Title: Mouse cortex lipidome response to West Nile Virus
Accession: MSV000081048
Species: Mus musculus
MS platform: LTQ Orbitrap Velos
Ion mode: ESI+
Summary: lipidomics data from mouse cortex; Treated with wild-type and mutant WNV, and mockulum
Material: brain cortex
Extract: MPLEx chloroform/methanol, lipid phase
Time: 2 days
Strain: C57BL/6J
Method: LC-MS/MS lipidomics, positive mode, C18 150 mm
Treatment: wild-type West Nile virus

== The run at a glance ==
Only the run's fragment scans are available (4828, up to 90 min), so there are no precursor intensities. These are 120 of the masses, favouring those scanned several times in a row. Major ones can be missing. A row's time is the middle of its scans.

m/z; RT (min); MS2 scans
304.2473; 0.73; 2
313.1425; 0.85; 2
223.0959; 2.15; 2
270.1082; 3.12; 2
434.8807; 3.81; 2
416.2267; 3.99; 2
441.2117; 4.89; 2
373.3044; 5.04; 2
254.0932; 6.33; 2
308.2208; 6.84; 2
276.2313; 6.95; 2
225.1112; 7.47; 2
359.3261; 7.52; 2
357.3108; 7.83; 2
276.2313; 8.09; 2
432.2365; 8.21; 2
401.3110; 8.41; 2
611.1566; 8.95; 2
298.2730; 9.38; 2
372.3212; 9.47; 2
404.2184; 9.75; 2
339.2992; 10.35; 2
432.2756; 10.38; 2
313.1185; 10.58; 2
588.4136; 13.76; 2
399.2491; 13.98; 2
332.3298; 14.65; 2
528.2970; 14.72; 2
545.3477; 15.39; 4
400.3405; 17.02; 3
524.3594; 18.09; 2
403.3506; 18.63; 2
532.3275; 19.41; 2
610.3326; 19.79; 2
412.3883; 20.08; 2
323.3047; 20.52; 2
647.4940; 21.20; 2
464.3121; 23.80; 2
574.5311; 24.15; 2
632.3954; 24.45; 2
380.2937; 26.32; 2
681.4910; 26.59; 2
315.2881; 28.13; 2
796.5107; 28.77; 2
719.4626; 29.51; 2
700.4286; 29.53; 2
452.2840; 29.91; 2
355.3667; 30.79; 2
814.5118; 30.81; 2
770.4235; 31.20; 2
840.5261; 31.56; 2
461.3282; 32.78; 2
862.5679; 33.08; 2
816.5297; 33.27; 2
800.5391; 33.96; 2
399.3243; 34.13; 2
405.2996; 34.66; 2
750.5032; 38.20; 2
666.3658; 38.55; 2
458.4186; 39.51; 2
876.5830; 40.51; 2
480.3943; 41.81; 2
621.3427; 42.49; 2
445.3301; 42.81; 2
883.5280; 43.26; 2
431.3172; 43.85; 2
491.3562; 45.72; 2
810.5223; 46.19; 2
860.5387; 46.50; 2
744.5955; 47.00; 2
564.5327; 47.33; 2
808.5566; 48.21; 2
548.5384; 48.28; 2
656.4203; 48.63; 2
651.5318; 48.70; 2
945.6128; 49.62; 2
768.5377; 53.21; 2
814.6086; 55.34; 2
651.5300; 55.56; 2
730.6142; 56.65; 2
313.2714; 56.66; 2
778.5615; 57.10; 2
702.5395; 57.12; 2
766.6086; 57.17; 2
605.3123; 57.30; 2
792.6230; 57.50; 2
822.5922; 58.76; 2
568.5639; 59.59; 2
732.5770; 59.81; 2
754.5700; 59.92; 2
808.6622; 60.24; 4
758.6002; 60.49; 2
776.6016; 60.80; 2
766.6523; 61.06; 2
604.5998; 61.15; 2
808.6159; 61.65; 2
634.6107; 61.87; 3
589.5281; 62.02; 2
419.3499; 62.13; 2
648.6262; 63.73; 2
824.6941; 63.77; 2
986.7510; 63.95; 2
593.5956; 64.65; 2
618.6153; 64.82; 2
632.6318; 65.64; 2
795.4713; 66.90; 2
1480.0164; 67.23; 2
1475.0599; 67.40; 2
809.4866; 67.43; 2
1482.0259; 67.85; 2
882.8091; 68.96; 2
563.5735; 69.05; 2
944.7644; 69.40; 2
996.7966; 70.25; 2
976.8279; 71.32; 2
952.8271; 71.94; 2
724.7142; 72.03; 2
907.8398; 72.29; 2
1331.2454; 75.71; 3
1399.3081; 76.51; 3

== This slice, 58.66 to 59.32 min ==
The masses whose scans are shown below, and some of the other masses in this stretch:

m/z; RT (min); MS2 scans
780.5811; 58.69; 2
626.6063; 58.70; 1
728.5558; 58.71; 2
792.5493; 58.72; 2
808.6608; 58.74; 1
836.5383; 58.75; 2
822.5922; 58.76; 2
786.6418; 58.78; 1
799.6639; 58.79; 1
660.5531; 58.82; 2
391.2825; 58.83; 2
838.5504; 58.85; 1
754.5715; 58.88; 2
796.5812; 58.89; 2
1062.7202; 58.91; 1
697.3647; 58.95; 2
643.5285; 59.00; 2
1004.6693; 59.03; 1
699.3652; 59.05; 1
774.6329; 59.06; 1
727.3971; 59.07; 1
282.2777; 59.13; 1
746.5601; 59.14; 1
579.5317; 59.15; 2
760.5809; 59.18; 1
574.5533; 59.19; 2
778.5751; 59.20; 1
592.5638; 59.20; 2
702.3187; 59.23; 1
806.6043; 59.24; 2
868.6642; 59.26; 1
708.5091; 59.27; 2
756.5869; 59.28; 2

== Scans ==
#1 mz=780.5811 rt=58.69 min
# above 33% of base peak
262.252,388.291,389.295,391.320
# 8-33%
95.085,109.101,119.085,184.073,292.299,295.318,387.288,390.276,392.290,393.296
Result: Small ions: 119.085 C9H11+, 109.101 C8H13+, 95.085 C7H11+. No confident formula. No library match.

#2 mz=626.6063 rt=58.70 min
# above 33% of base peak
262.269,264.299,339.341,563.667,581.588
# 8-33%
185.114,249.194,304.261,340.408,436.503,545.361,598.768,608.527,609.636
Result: Ion formula probably C39H80NO4+. This scan alone may not settle the call.

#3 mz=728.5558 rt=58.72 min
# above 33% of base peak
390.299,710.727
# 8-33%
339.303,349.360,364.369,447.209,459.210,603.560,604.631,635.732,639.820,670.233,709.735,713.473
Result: Composition C41H79NO7P+; not identified further. This scan alone may not settle the call.

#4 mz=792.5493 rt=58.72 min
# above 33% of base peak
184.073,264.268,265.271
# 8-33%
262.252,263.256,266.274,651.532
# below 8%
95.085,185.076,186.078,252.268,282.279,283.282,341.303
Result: Ion formula probably C45H79NO8P+. (p = 0.52).
Peak formulas, by exact mass: 95.085 = C7H11+ | 184.073 = C5H15NO4P+ | 252.268 = C17H34N+ | 262.252 = C18H32N+ | 264.268 = C18H34N+

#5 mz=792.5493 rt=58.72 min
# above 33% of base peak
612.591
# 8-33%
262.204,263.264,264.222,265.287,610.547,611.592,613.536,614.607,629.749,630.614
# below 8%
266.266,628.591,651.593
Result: Composition C45H79NO8P+; not identified further. This scan alone may not settle the call. Some main peaks are unassigned, so the spectrum may be mixed.

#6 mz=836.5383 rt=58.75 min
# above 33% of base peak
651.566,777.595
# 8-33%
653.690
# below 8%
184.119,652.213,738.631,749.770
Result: Composition C46H79NO10P+; not identified further. This scan alone may not settle the call.

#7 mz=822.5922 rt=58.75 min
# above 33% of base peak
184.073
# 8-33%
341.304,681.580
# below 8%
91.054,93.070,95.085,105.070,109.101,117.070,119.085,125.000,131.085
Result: Ion formula probably C47H85NO8P+. (p = 0.80). Likely class: Glycerophospholipids.
Peak formulas, by exact mass: 95.085 = C7H11+ | 184.073 = C5H15NO4P+ | 341.304 = C21H41O3+ | 681.580 = C45H77O4+

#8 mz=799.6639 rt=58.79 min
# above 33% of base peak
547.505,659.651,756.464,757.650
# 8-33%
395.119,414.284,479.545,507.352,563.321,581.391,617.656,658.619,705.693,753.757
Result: Ion formula probably C46H92N2O6P+. This scan alone may not settle the call.

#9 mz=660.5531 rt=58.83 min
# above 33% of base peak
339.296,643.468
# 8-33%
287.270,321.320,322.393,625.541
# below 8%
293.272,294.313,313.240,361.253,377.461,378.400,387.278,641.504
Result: Composition C41H74NO5+; not identified further. This scan alone may not settle the call. Some main peaks are unassigned, so the spectrum may be mixed.

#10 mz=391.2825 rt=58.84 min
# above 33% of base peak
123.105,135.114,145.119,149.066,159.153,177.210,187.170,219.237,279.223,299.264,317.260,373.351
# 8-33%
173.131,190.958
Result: Ion formula probably C24H39O4+. Some main peaks are unassigned, so the spectrum may be mixed.

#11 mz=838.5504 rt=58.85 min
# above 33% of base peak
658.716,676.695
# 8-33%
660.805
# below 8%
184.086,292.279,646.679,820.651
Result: Ion formula probably C46H79NO10P+. What was isolated is the M+2 isotope of that ion.

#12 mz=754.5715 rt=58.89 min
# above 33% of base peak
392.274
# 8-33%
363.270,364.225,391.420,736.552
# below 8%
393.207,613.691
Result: Composition C43H81NO7P+; not identified further. This scan alone may not settle the call.

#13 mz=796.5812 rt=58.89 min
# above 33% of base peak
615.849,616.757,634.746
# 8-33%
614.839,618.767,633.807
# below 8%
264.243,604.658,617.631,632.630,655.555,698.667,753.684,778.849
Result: Ion formula probably C45H83NO8P+. Some main peaks are unassigned, so the spectrum may be mixed.

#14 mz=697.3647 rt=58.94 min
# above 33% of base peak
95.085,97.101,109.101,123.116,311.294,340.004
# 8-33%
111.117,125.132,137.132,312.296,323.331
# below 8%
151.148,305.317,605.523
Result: Small ions: 151.148 C11H19+, 137.132 C10H17+, 125.132 C9H17+, 123.116 C9H15+, 111.117 C8H15+, 109.101 C8H13+, 97.101 C7H13+, 95.085 C7H11+. No confident formula. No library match.

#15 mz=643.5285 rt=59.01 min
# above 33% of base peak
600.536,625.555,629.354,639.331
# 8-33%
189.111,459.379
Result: Ion formula probably C41H71O5+. This scan alone may not settle the call.

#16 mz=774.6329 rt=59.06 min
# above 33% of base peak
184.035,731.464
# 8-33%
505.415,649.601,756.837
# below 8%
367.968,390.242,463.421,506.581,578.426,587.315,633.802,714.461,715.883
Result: Ion formula probably C44H89NO7P+. This scan alone may not settle the call.

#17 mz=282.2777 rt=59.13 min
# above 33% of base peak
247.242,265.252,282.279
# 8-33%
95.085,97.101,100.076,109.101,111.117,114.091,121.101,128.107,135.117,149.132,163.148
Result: A weak lead: FA 18:1 amide, C18H35NO, [M+H]+. (p = 0.53).
Peak formulas, by exact mass: 95.085 = C7H11+ | 97.101 = C7H13+ | 100.076 = C5H10NO+ | 109.101 = C8H13+ | 111.117 = C8H15+ | 114.091 = C6H12NO+ | 121.101 = C9H13+ | 128.107 = C7H14NO+ | 135.117 = C10H15+ | 149.132 = C11H17+ | 247.242 = C18H31+ | 265.252 = C18H33O+ | 282.279 = precursor

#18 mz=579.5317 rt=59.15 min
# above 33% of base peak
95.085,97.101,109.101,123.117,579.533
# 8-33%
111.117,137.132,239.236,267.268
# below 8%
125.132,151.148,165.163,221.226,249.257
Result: Ion formula probably C37H71O4+.
Peak formulas, by exact mass: 95.085 = C7H11+ | 97.101 = C7H13+ | 109.101 = C8H13+ | 111.117 = C8H15+ | 123.117 = C9H15+ | 125.132 = C9H17+ | 137.132 = C10H17+ | 151.148 = C11H19+ | 165.163 = C12H21+ | 221.226 = C16H29+ | 239.236 = C16H31O+ | 249.257 = C18H33+ | 267.268 = C18H35O+ | 579.533 = precursor

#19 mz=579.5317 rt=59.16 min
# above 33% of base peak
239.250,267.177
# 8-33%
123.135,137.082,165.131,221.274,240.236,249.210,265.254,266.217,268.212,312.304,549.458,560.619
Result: Composition C37H71O4+; not identified further. This scan alone may not settle the call.

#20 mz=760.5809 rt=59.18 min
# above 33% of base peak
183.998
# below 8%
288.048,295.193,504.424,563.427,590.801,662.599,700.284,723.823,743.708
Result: Ion formula probably C42H83NO8P+. This scan alone may not settle the call.

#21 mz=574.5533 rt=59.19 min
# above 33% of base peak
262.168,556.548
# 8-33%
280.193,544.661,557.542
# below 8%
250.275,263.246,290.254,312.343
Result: Ion formula probably C38H72NO2+. This scan alone may not settle the call. Some main peaks are unassigned, so the spectrum may be mixed.

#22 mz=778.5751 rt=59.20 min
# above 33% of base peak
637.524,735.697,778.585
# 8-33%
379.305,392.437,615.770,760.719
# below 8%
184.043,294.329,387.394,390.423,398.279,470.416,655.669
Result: Ion formula probably C45H81NO7P+. This scan alone may not settle the call.

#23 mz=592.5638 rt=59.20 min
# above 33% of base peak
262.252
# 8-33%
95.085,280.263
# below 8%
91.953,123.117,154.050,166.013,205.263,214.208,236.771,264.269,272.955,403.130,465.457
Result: A weak lead: Cer 38:2;O2, C38H73NO3, [M+H]+. (p = 0.67).
Peak formulas, by exact mass: 95.085 = C7H11+ | 123.117 = C9H15+ | 262.252 = C18H32N+ | 264.269 = C18H34N+ | 280.263 = C18H34NO+

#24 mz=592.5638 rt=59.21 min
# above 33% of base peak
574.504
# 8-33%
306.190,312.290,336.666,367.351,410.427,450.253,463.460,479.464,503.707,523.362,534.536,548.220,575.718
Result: Composition C38H74NO3+; not identified further. This scan alone may not settle the call.

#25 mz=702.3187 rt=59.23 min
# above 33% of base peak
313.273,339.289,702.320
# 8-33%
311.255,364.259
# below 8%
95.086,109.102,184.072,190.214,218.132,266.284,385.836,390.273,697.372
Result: Candidate ion formulas, none certain: C39H45FN3O8+ 0.84. The first would be C39H44FN3O8 as [M+H]+. Assuming C39H45FN3O8+: assigned ions: 390.273 C22H36N3O3+, 109.102 C8H13+, 95.086 C7H11+. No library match.

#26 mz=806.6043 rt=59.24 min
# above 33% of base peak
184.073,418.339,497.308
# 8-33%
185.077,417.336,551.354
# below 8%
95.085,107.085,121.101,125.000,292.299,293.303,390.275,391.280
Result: The ion is best explained as C47H85NO7P+.
Peak formulas, by exact mass: 95.085 = C7H11+ | 184.073 = C5H15NO4P+ | 292.299 = C20H38N+ | 390.275 = C20H41NO4P+ | 417.336 = C27H45O3+

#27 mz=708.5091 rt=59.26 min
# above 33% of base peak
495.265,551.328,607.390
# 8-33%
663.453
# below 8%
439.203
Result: Precursor loses C2H7N to 663.453. Candidate ion formulas, none certain: C44H71NO4P+ 0.12. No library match.

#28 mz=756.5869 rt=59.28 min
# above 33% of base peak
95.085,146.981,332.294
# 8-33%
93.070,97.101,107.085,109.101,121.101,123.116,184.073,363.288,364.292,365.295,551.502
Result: Composition C43H83NO7P+; not identified further. (p = 1.00). Likely class: Glycerophospholipids.
Peak formulas, by exact mass: 93.070 = C7H9+ | 95.085 = C7H11+ | 97.101 = C7H13+ | 107.085 = C8H11+ | 109.101 = C8H13+ | 121.101 = C9H13+ | 123.116 = C9H15+ | 184.073 = C5H15NO4P+ | 332.294 = C22H38NO+ | 363.288 = C23H39O3+ | 551.502 = C35H67O4+

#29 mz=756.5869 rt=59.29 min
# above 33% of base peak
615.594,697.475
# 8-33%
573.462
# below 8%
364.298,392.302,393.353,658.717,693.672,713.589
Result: Ion C43H83NO7P+, likely [M+H]+ of C43H82NO7P; structure open. (p = 0.93). Likely class: Glycerophospholipids. This scan alone may not settle the call.
Peak formulas, by exact mass: 573.462 = C33H66O5P+

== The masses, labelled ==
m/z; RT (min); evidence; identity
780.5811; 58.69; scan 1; no label
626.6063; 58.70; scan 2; tentatively C39H80NO4+
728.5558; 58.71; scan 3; probably C41H79NO7P+
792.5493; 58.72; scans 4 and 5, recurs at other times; tentatively C45H79NO8P+ (perhaps background, or a peak's tail)
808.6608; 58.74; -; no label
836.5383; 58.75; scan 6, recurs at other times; probably C46H79NO10P+ (perhaps background, or a peak's tail)
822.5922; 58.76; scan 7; tentatively C47H85NO8P+
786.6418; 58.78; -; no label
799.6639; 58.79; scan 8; tentatively C46H92N2O6P+
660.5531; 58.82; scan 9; probably C41H74NO5+ (the spectrum may be mixed)
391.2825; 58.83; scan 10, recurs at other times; tentatively C24H39O4+ (the spectrum may be mixed) (perhaps background, or a peak's tail)
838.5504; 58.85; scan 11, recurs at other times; perhaps an isotope peak of C46H79NO10P+ (perhaps background, or a peak's tail)
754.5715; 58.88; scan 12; probably C43H81NO7P+
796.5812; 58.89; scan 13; tentatively C45H83NO8P+ (the spectrum may be mixed)
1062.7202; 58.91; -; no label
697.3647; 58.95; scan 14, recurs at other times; no label (perhaps background, or a peak's tail)
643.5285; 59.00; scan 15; tentatively C41H71O5+
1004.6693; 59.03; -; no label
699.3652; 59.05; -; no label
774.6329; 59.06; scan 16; tentatively C44H89NO7P+
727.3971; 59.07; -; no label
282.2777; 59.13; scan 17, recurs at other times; tentatively FA 18:1 amide, C18H35NO [M+H]+, usually a lab contaminant (perhaps background, or a peak's tail)
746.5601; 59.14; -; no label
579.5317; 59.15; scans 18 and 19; tentatively C37H71O4+
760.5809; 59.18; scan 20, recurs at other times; tentatively C42H83NO8P+ (perhaps background, or a peak's tail)
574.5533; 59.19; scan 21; tentatively C38H72NO2+ (the spectrum may be mixed)
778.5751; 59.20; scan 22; tentatively C45H81NO7P+
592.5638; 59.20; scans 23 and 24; tentatively Cer 38:2;O2, C38H73NO3 [M+H]+
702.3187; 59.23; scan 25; no label
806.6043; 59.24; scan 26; C47H85NO7P+
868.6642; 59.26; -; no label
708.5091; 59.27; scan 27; no label
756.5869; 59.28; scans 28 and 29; probably C43H82NO7P [M+H]+